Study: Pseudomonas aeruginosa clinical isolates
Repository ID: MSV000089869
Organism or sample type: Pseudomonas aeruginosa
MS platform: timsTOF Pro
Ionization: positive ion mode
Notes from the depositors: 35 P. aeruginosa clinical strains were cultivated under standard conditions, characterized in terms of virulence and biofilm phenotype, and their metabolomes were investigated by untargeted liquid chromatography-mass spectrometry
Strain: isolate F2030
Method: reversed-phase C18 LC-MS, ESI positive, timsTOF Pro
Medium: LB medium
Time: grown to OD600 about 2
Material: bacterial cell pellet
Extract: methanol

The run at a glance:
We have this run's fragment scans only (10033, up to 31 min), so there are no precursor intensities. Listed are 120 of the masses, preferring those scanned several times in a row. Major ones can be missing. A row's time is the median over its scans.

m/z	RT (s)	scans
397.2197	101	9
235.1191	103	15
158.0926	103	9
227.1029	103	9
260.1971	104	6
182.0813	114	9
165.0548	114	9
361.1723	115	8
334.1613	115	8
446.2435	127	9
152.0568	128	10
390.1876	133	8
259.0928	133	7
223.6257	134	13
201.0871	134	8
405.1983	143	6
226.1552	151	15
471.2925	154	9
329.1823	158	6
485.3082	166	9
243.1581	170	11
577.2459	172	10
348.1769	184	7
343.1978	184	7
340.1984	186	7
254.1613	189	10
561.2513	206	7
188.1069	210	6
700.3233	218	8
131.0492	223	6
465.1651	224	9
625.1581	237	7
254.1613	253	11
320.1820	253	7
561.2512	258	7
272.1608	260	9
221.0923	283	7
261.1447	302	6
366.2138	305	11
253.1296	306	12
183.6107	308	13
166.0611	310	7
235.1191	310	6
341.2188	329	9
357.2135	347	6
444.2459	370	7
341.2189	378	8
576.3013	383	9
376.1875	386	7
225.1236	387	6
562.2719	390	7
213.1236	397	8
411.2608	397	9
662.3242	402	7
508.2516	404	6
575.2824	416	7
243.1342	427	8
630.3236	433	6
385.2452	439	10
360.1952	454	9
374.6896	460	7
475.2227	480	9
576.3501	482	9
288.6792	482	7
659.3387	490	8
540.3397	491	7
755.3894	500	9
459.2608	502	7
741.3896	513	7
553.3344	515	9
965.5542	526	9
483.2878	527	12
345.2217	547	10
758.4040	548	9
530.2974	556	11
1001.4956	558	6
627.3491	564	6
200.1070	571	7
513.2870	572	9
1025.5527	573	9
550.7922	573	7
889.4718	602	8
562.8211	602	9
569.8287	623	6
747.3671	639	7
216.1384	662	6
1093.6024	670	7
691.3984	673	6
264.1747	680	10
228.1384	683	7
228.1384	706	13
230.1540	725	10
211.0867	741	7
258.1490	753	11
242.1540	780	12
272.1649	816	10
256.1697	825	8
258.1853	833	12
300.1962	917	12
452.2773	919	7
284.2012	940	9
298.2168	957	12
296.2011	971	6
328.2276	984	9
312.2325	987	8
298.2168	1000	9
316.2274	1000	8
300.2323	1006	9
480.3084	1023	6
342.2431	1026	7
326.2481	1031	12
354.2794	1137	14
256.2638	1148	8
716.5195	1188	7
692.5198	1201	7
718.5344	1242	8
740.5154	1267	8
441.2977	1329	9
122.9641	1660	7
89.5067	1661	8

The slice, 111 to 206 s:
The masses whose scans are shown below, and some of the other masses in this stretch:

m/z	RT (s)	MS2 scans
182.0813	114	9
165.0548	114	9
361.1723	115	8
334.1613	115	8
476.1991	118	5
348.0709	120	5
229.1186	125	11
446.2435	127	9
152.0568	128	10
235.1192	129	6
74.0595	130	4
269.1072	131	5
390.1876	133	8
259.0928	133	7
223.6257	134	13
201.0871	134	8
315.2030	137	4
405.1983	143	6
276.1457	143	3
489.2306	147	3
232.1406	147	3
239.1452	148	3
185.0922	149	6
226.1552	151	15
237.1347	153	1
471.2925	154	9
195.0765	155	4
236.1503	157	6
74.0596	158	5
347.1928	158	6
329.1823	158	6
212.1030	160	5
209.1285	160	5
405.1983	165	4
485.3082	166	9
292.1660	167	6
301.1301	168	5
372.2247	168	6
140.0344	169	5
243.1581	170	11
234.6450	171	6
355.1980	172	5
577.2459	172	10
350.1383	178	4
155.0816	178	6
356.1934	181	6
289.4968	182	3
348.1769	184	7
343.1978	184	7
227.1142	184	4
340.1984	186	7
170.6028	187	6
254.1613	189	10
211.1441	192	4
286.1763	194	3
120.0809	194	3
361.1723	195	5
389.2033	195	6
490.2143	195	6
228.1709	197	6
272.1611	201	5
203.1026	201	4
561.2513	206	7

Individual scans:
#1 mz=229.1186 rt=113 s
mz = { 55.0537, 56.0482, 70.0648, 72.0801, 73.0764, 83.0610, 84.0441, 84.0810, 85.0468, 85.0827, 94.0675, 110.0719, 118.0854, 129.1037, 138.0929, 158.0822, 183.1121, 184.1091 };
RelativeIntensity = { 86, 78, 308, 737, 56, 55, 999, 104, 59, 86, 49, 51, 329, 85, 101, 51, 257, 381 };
Composition C10H17N2O4+; not identified further. Confidence 1.00. Likely class: Carboxylic acids and derivatives.
Peak assignments:
- 183.1121 C9H15N2O2+
- 158.0822 C7H12NO3+
- 118.0854 C5H12NO2+
- 84.0810 C5H10N+
- 84.0441 C4H6NO+
- 83.0610 C4H7N2+
- 73.0764 C3H9N2+
- 72.0801 C4H10N+
- 70.0648 C4H8N+
- 55.0537 C4H7+
Possible structures for C10H16N2O4 [M+H]+ (probability):
- Pyroglutamylvaline, CC(C)C(NC(=O)C1CCC(=O)N1)C(=O)O, p=29%
- 3-(3,6-dioxo-5-propan-2-ylpiperazin-2-yl)propanoic acid, CC(C)C1NC(=O)C(CCC(=O)O)NC1=O, p=7%
- other, p=64%

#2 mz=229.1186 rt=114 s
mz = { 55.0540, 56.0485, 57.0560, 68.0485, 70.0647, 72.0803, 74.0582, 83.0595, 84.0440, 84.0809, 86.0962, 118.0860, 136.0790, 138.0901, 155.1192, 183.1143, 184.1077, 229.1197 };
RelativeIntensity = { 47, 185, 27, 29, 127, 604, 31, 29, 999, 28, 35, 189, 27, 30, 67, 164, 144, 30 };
Composition C10H17N2O4+; not identified further. Confidence 1.00.
Peak assignments:
- 229.1197 C10H17N2O4+ precursor
- 118.0860 C5H12NO2+
- 84.0440 C4H6NO+
- 72.0803 C4H10N+
- 70.0647 C4H8N+
- 55.0540 C4H7+
Possible structures for C10H16N2O4 [M+H]+ (probability):
- Pyroglutamylvaline, CC(C)C(NC(=O)C1CCC(=O)N1)C(=O)O, p=29%
- 3-(3,6-dioxo-5-propan-2-ylpiperazin-2-yl)propanoic acid, CC(C)C1NC(=O)C(CCC(=O)O)NC1=O, p=7%
- other, p=64%

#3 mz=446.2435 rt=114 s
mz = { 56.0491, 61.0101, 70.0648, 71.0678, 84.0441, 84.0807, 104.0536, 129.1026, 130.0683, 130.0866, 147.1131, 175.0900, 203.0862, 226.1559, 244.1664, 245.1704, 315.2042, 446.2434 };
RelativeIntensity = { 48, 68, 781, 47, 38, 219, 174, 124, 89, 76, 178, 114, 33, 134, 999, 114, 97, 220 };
Likely formula C19H35N5O5S ([M+H]+, ion C19H36N5O5S+). Confidence 0.99. Likely class: Polypeptides.
Peak assignments:
- 446.2434 C19H36N5O5S+ precursor
- 244.1664 C11H22N3O3+
- 226.1559 C11H20N3O2+
- 175.0900 C7H15N2OS+
- 147.1131 C6H15N2O2+
- 130.0866 C6H12NO2+
- 130.0683 C6H12NS+
- 129.1026 C6H13N2O+
- 104.0536 C4H10NS+
- 84.0807 C5H10N+
- 70.0648 C4H8N+
- 61.0101 C2H5S+
- 56.0491 C3H6N+
Possible structures for C19H35N5O5S [M+H]+ (probability):
- CSCCC(N)C(=O)NC(C)C(=O)N1CCCC1C(=O)NC(CCCCN)C(=O)O (in silico), p=23%
- other, p=77%

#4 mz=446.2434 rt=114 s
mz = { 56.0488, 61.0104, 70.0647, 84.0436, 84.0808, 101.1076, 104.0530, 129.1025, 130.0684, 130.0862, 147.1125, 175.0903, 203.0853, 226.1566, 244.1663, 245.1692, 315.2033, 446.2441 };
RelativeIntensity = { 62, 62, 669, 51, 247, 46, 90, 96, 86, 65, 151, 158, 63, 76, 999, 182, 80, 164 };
Likely formula C19H35N5O5S ([M+H]+, ion C19H36N5O5S+). Confidence 0.99. Likely class: Polypeptides.
Peak assignments:
- 446.2441 C19H36N5O5S+ precursor
- 315.2033 C14H27N4O4+
- 244.1663 C11H22N3O3+
- 175.0903 C7H15N2OS+
- 147.1125 C6H15N2O2+
- 130.0862 C6H12NO2+
- 130.0684 C6H12NS+
- 129.1025 C6H13N2O+
- 104.0530 C4H10NS+
- 101.1076 C5H13N2+
- 84.0808 C5H10N+
- 84.0436 C4H6NO+
- 70.0647 C4H8N+
- 61.0104 C2H5S+
- 56.0488 C3H6N+
Possible structures for C19H35N5O5S [M+H]+ (probability):
- CSCCC(N)C(=O)NC(C)C(=O)N1CCCC1C(=O)NC(CCCCN)C(=O)O (in silico), p=23%
- other, p=77%

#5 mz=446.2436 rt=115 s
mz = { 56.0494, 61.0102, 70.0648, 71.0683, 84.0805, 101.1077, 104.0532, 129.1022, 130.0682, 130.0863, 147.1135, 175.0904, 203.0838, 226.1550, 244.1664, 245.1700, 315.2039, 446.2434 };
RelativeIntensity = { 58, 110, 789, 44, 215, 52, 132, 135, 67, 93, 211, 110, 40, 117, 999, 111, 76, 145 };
Likely formula C19H35N5O5S ([M+H]+, ion C19H36N5O5S+). Confidence 0.99. Likely class: Polypeptides.
Peak assignments:
- 446.2434 C19H36N5O5S+ precursor
- 244.1664 C11H22N3O3+
- 226.1550 C11H20N3O2+
- 175.0904 C7H15N2OS+
- 147.1135 C6H15N2O2+
- 130.0863 C6H12NO2+
- 130.0682 C6H12NS+
- 129.1022 C6H13N2O+
- 104.0532 C4H10NS+
- 101.1077 C5H13N2+
- 84.0805 C5H10N+
- 70.0648 C4H8N+
- 61.0102 C2H5S+
- 56.0494 C3H6N+
Possible structures for C19H35N5O5S [M+H]+ (probability):
- CSCCC(N)C(=O)NC(C)C(=O)N1CCCC1C(=O)NC(CCCCN)C(=O)O (in silico), p=23%
- other, p=77%

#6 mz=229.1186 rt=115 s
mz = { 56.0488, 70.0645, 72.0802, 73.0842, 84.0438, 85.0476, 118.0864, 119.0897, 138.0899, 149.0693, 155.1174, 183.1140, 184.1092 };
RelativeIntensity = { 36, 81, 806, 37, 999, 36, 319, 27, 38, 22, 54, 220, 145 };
Composition C10H17N2O4+; not identified further. Confidence 1.00. Likely class: Carboxylic acids and derivatives.
Peak assignments:
- 155.1174 C8H15N2O+
- 118.0864 C5H12NO2+
- 84.0438 C4H6NO+
- 72.0802 C4H10N+
- 70.0645 C4H8N+

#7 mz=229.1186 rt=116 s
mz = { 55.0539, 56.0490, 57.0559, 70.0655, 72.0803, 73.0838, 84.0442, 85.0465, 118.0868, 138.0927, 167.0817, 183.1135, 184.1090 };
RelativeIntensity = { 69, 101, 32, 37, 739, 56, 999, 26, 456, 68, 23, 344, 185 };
Composition C10H17N2O4+; not identified further. Confidence 1.00. Likely class: Carboxylic acids and derivatives.
Peak assignments:
- 183.1135 C9H15N2O2+
- 118.0868 C5H12NO2+
- 84.0442 C4H6NO+
- 72.0803 C4H10N+
- 56.0490 C3H6N+
- 55.0539 C4H7+

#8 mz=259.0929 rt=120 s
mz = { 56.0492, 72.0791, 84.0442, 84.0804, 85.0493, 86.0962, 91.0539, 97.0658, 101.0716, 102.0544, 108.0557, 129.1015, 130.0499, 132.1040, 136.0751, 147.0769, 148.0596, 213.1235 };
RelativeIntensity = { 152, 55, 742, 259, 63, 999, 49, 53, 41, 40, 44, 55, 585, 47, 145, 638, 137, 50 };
Composition C10H15N2O6+; not identified further. Confidence 1.00.
Peak assignments:
- 148.0596 C5H10NO4+
- 147.0769 C5H11N2O3+
- 136.0751 C8H10NO+
- 130.0499 C5H8NO3+
- 129.1015 C6H13N2O+
- 102.0544 C4H8NO2+
- 101.0716 C4H9N2O+
- 97.0658 C6H9O+
- 91.0539 C7H7+
- 86.0962 C5H12N+
- 84.0804 C5H10N+
- 84.0442 C4H6NO+
- 56.0492 C3H6N+

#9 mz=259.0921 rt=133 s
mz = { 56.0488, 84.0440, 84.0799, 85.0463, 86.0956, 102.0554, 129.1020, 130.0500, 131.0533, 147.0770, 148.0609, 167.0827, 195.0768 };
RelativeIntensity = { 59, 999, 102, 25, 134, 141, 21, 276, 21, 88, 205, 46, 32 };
[M+H-H2O]+ of C10H16N2O7; a weak lead is Glu-glu, NC(CCC(=O)O)C(=O)NC(CCC(=O)O)C(=O)O or something close to it. Confidence 0.52. Likely class: Carboxylic acids and derivatives.
Peak assignments:
- 148.0609 C5H10NO4+
- 147.0770 C5H11N2O3+
- 130.0500 C5H8NO3+
- 102.0554 C4H8NO2+
- 86.0956 C5H12N+
- 84.0799 C5H10N+
- 84.0440 C4H6NO+
- 56.0488 C3H6N+

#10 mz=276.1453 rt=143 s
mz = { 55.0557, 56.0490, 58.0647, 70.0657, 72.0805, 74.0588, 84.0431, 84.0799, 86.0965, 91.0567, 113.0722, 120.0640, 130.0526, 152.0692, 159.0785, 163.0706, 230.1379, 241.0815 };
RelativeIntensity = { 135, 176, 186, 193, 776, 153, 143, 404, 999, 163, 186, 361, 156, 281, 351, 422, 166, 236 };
Best ion formula, uncertain: C13H18N5O2+. Another ion of the same compound would help confirm this. Confidence 0.61.
Peak assignments:
- 159.0785 C9H9N3+•
- 152.0692 C6H8N4O+•
- 130.0526 C8H6N2+•
- 86.0965 C5H12N+
- 84.0799 C5H10N+
- 72.0805 C4H10N+
- 70.0657 C4H8N+
- 58.0647 C3H8N+
- 56.0490 C3H6N+

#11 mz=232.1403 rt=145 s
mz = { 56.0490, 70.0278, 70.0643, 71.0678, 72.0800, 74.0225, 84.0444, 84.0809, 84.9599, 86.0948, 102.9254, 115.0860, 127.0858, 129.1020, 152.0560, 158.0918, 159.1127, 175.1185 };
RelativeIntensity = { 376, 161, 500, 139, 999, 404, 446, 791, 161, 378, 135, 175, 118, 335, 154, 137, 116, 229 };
Likely formula C8H17N5O3 ([M+H]+, ion C8H18N5O3+). Confidence 0.77. Likely class: Carboxylic acids and derivatives.
Peak assignments:
- 175.1185 C6H15N4O2+
- 159.1127 C7H15N2O2+
- 158.0918 C6H12N3O2+
- 152.0560 C5H6N5O+
- 129.1020 C6H13N2O+
- 127.0858 C6H11N2O+
- 115.0860 C5H11N2O+
- 84.0809 C5H10N+
- 84.0444 C4H6NO+
- 72.0800 C4H10N+
- 70.0643 C4H8N+
- 56.0490 C3H6N+

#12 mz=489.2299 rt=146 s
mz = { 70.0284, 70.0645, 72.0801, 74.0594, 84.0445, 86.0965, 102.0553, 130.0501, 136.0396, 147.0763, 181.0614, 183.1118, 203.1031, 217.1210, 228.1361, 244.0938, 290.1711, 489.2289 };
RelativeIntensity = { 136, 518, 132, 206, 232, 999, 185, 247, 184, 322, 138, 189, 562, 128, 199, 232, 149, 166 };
Best ion formula, uncertain: C19H33N6O9+. Confidence 0.72.
Peak assignments:
- 489.2289 C19H33N6O9+ precursor
- 290.1711 C12H24N3O5+
- 244.0938 C9H14N3O5+
- 217.1210 C12H15N3O+•
- 183.1118 C7H13N5O+•
- 181.0614 C8H9N2O3+
- 147.0763 C5H11N2O3+
- 136.0396 C7H6NO2+
- 130.0501 C5H8NO3+
- 102.0553 C4H8NO2+
- 86.0965 C5H12N+
- 84.0445 C4H6NO+
- 74.0594 C3H8NO+
- 72.0801 C4H10N+
- 70.0645 C4H8N+
- 70.0284 C3H4NO+

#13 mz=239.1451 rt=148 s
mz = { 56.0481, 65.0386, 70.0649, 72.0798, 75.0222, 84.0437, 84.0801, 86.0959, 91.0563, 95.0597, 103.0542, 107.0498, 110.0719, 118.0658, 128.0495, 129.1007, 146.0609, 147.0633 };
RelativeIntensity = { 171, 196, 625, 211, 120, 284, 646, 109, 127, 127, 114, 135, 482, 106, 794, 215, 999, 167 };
Small ions: 107.0498 C7H7O+, 65.0386 C5H5+.

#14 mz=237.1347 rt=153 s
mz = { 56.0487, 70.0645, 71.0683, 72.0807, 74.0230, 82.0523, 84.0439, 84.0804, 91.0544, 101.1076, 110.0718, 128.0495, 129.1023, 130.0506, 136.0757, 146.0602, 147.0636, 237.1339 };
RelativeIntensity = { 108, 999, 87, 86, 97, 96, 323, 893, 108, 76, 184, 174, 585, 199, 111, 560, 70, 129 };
Best ion formula, uncertain: C11H17N4O2+. Confidence 0.58.
Peak assignments:
- 237.1339 C11H17N4O2+ precursor
- 146.0602 C9H8NO+
- 136.0757 C8H10NO+
- 129.1023 C6H13N2O+
- 128.0495 C9H6N+
- 110.0718 C5H8N3+
- 101.1076 C5H13N2+
- 91.0544 C7H7+
- 84.0804 C5H10N+
- 84.0439 C4H6NO+
- 74.0230 C2H4NO2+
- 72.0807 C4H10N+
- 70.0645 C4H8N+
- 56.0487 C3H6N+

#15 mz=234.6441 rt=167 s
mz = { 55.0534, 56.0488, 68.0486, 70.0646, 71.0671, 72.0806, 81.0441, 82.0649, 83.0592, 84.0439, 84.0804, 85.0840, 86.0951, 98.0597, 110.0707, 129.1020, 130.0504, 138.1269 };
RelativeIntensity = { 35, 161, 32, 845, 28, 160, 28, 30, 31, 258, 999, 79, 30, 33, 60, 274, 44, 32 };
No confident match or formula.

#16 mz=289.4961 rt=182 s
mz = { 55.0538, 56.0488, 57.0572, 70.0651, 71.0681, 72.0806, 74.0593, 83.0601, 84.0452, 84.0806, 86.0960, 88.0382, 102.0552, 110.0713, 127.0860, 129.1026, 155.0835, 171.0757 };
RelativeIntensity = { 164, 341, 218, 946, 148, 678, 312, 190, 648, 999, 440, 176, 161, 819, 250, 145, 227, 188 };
Small ions: 86.0960 C5H12N+, 84.0806 C5H10N+, 83.0601 C4H7N2+, 72.0806 C4H10N+, 70.0651 C4H8N+, 55.0538 C4H7+.

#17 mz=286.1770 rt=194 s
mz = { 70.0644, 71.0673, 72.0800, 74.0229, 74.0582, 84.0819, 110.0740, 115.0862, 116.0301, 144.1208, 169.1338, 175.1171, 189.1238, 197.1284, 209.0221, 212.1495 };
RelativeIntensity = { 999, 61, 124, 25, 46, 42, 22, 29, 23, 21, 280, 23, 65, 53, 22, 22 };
[M+H]+ of C13H23N3O4; a weak lead is Pro-Val-Ala, CC(NC(=O)C(NC(=O)C1CCCN1)C(C)C)C(=O)O or something close to it. Confidence 0.65. Likely class: Carboxylic acids and derivatives.
Peak assignments:
- 197.1284 C10H17N2O2+
- 189.1238 C8H17N2O3+
- 169.1338 C9H17N2O+
- 72.0800 C4H10N+
- 70.0644 C4H8N+

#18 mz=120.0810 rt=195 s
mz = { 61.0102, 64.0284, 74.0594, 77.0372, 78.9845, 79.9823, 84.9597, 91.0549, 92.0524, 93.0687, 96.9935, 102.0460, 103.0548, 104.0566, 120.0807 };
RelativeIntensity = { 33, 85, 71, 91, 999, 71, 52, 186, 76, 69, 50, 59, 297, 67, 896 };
Composition C8H10N+; not identified further. This scan alone may not settle the call.

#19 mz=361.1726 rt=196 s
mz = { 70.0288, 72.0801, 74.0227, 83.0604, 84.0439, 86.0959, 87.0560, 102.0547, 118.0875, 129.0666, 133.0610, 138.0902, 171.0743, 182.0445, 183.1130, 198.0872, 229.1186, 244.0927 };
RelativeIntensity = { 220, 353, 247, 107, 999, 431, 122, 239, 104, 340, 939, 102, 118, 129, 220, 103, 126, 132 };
Likely formula C14H24N4O7 ([M+H]+, ion C14H25N4O7+). Confidence 0.96.
Peak assignments:
- 244.0927 C9H14N3O5+
- 229.1186 C10H17N2O4+
- 198.0872 C8H12N3O3+
- 183.1130 C9H15N2O2+
- 182.0445 C8H8NO4+
- 138.0902 C6H10N4+•
- 133.0610 C4H9N2O3+
- 129.0666 C5H9N2O2+
- 102.0547 C4H8NO2+
- 87.0560 C3H7N2O+
- 86.0959 C5H12N+
- 84.0439 C4H6NO+
- 83.0604 C4H7N2+
- 72.0801 C4H10N+
- 70.0288 C3H4NO+

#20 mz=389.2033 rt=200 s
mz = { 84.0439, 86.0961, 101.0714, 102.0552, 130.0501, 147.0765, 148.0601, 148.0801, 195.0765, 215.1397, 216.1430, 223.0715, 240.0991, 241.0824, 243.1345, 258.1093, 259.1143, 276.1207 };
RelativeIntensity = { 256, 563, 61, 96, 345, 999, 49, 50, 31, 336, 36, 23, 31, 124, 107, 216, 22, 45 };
[M+H]+ of C16H28N4O7; a weak lead is Leu-Glu-Gln, CC(C)CC(N)C(=O)NC(CCC(=O)O)C(=O)NC(CCC(N)=O)C(=O)O or something close to it. Confidence 0.50.
Peak assignments:
- 258.1093 C10H16N3O5+
- 243.1345 C11H19N2O4+
- 241.0824 C10H13N2O5+
- 215.1397 C10H19N2O3+
- 148.0601 C5H10NO4+
- 147.0765 C5H11N2O3+
- 130.0501 C5H8NO3+
- 102.0552 C4H8NO2+
- 101.0714 C4H9N2O+
- 86.0961 C5H12N+
- 84.0439 C4H6NO+
Possible structures for C16H28N4O7 [M+H]+ (probability):
- Leu-Glu-Gln, CC(C)CC(N)C(=O)NC(CCC(=O)O)C(=O)NC(CCC(N)=O)C(=O)O, p=9%
- Ile-Glu-Gln, CCC(C)C(N)C(=O)NC(CCC(=O)O)C(=O)NC(CCC(N)=O)C(=O)O, p=6%
- other, p=85%

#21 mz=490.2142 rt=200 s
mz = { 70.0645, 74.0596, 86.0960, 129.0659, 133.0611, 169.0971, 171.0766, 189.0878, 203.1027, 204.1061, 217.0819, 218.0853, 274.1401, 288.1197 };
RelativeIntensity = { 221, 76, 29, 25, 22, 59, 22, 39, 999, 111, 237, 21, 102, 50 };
Likely formula C19H31N5O10 ([M+H]+, ion C19H32N5O10+). Confidence 0.98. Likely class: Polypeptides.
Peak assignments:
- 288.1197 C11H18N3O6+
- 274.1401 C11H20N3O5+
- 217.0819 C8H13N2O5+
- 203.1027 C8H15N2O4+
- 169.0971 C8H13N2O2+
- 74.0596 C3H8NO+
- 70.0645 C4H8N+

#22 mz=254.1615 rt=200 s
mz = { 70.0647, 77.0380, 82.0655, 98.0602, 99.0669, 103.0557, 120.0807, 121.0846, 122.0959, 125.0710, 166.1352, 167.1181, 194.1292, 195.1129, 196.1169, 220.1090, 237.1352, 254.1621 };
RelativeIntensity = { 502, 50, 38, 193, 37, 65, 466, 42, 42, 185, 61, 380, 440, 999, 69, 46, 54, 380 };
[M+H]+ of C11H19N5O2; a weak lead is Verpacamide A, NC(N)=NCCCC1NC(=O)C2CCCN2C1=O or something close to it. Confidence 0.55. Likely class: Carboxylic acids and derivatives.
Peak assignments:
- 254.1621 C11H20N5O2+ precursor
- 237.1352 C11H17N4O2+
- 195.1129 C10H15N2O2+
- 194.1292 C10H16N3O+
- 167.1181 C9H15N2O+
- 125.0710 C6H9N2O+
- 122.0959 C8H12N+
- 120.0807 C8H10N+
- 98.0602 C5H8NO+
- 77.0380 C6H5+
- 70.0647 C4H8N+

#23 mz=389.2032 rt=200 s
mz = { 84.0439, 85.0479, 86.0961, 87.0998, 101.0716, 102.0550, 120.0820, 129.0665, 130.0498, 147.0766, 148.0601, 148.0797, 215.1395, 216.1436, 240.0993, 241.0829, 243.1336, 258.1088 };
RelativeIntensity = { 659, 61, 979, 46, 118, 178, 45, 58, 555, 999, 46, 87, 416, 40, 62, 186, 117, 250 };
[M+H]+ of C16H28N4O7; a weak lead is Leu-Glu-Gln, CC(C)CC(N)C(=O)NC(CCC(=O)O)C(=O)NC(CCC(N)=O)C(=O)O or something close to it. Confidence 0.50.
Peak assignments:
- 258.1088 C10H16N3O5+
- 243.1336 C11H19N2O4+
- 241.0829 C10H13N2O5+
- 215.1395 C10H19N2O3+
- 148.0601 C5H10NO4+
- 147.0766 C5H11N2O3+
- 130.0498 C5H8NO3+
- 129.0665 C5H9N2O2+
- 102.0550 C4H8NO2+
- 101.0716 C4H9N2O+
- 86.0961 C5H12N+
- 84.0439 C4H6NO+
Possible structures for C16H28N4O7 [M+H]+ (probability):
- Leu-Glu-Gln, CC(C)CC(N)C(=O)NC(CCC(=O)O)C(=O)NC(CCC(N)=O)C(=O)O, p=9%
- Ile-Glu-Gln, CCC(C)C(N)C(=O)NC(CCC(=O)O)C(=O)NC(CCC(N)=O)C(=O)O, p=6%
- other, p=85%

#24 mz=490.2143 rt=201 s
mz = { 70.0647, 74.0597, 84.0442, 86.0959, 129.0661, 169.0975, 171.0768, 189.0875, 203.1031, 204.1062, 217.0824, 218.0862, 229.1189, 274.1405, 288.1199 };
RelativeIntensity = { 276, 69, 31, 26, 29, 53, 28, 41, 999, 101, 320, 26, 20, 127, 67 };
Likely formula C19H31N5O10 ([M+H]+, ion C19H32N5O10+). Confidence 0.98.
Peak assignments:
- 288.1199 C11H18N3O6+
- 274.1405 C11H20N3O5+
- 217.0824 C8H13N2O5+
- 203.1031 C8H15N2O4+
- 189.0875 C7H13N2O4+
- 169.0975 C8H13N2O2+
- 74.0597 C3H8NO+
- 70.0647 C4H8N+

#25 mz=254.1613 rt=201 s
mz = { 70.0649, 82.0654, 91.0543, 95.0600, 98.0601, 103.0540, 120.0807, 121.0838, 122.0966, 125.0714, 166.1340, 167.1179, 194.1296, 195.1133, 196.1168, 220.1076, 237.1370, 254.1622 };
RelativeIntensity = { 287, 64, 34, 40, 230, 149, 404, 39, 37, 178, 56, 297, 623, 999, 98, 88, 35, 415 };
Composition C11H20N5O2+; not identified further. Confidence 1.00. Likely class: Carboxylic acids and derivatives.
Peak assignments:
- 254.1622 C11H20N5O2+ precursor
- 195.1133 C10H15N2O2+
- 194.1296 C10H16N3O+
- 167.1179 C9H15N2O+
- 166.1340 C9H16N3+
- 125.0714 C6H9N2O+
- 120.0807 C8H10N+
- 103.0540 C8H7+
- 98.0601 C5H8NO+
- 82.0654 C5H8N+
- 70.0649 C4H8N+

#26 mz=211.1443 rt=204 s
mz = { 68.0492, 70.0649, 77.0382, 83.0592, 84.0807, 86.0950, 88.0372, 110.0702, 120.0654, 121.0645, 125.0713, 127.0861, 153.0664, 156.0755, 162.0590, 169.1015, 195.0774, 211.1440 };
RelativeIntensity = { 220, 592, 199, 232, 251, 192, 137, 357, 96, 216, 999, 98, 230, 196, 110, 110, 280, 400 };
Composition C11H19N2O2+; not identified further. Confidence 0.98.
Peak assignments:
- 211.1440 C11H19N2O2+ precursor
- 153.0664 C7H9N2O2+
- 127.0861 C6H11N2O+
- 125.0713 C6H9N2O+
- 121.0645 C8H9O+
- 84.0807 C5H10N+
- 77.0382 C6H5+
- 70.0649 C4H8N+
- 68.0492 C4H6N+

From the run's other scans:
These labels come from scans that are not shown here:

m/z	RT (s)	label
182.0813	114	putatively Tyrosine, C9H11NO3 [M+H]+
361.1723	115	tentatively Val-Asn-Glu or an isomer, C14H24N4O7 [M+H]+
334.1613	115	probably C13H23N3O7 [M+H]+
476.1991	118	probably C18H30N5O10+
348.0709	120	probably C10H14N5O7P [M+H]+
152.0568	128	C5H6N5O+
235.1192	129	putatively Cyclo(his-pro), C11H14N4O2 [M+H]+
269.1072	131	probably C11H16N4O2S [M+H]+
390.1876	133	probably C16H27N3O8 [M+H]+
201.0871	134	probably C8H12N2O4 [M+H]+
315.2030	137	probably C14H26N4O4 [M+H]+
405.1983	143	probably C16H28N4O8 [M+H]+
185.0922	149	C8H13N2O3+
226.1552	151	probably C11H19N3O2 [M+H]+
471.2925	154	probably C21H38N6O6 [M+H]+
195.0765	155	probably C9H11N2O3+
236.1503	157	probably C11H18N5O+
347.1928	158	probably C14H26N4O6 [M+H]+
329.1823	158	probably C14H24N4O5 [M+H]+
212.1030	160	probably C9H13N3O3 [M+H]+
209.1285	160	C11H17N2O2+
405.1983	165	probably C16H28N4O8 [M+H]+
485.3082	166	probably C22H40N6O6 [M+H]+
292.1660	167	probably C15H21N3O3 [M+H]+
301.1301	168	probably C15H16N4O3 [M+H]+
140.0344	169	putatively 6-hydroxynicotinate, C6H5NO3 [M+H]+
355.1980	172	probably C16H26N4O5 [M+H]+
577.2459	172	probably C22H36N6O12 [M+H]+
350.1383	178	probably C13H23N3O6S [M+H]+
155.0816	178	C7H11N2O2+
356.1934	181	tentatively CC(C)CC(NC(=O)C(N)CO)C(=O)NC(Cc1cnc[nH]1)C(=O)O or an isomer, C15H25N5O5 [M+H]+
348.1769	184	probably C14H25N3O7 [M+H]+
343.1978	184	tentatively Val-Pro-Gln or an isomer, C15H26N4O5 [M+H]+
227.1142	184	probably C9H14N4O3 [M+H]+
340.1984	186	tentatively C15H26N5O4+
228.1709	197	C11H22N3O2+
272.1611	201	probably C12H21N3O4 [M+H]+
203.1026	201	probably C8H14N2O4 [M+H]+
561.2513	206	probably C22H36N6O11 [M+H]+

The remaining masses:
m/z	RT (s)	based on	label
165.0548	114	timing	probably [M+H-NH3]+ of the molecule that gives 182.0813 (putatively Tyrosine)
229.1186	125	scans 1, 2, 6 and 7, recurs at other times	C10H17N2O4+ (perhaps background, or a peak's tail)
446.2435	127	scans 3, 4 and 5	probably C19H35N5O5S [M+H]+
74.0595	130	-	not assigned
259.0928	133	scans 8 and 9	tentatively Glu-glu or an isomer, C10H16N2O7 [M+H-H2O]+
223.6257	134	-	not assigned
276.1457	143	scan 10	tentatively C13H18N5O2+
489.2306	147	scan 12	tentatively C19H33N6O9+
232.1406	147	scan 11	probably C8H17N5O3 [M+H]+
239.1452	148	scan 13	not assigned
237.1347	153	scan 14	tentatively C11H17N4O2+
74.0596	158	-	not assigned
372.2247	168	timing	probably [M+NH4]+ of the molecule that gives 355.1980 (C16H26N4O5)
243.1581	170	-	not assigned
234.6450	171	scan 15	not assigned
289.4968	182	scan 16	not assigned
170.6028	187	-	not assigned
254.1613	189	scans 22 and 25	tentatively Verpacamide A or an isomer, C11H19N5O2 [M+H]+
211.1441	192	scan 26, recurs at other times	C11H19N2O2+ (perhaps background, or a peak's tail)
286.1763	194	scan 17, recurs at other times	tentatively Pro-Val-Ala or an isomer, C13H23N3O4 [M+H]+ (perhaps background, or a peak's tail)
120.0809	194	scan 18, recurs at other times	probably C8H10N+ (perhaps background, or a peak's tail)
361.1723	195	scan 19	probably C14H24N4O7 [M+H]+
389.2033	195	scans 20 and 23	tentatively Leu-Glu-Gln or an isomer, C16H28N4O7 [M+H]+
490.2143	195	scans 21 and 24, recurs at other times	probably C19H31N5O10 [M+H]+ (perhaps background, or a peak's tail)

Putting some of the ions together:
- At 114 s, 2 masses probably come from one molecule, putatively Tyrosine (C9H11NO3): 182.0813 [M+H]+ and 165.0548 [M+H-NH3]+.
- At 172 s, 2 masses probably come from one molecule, C16H26N4O5: 355.1980 [M+H]+ and 372.2247 [M+NH4]+.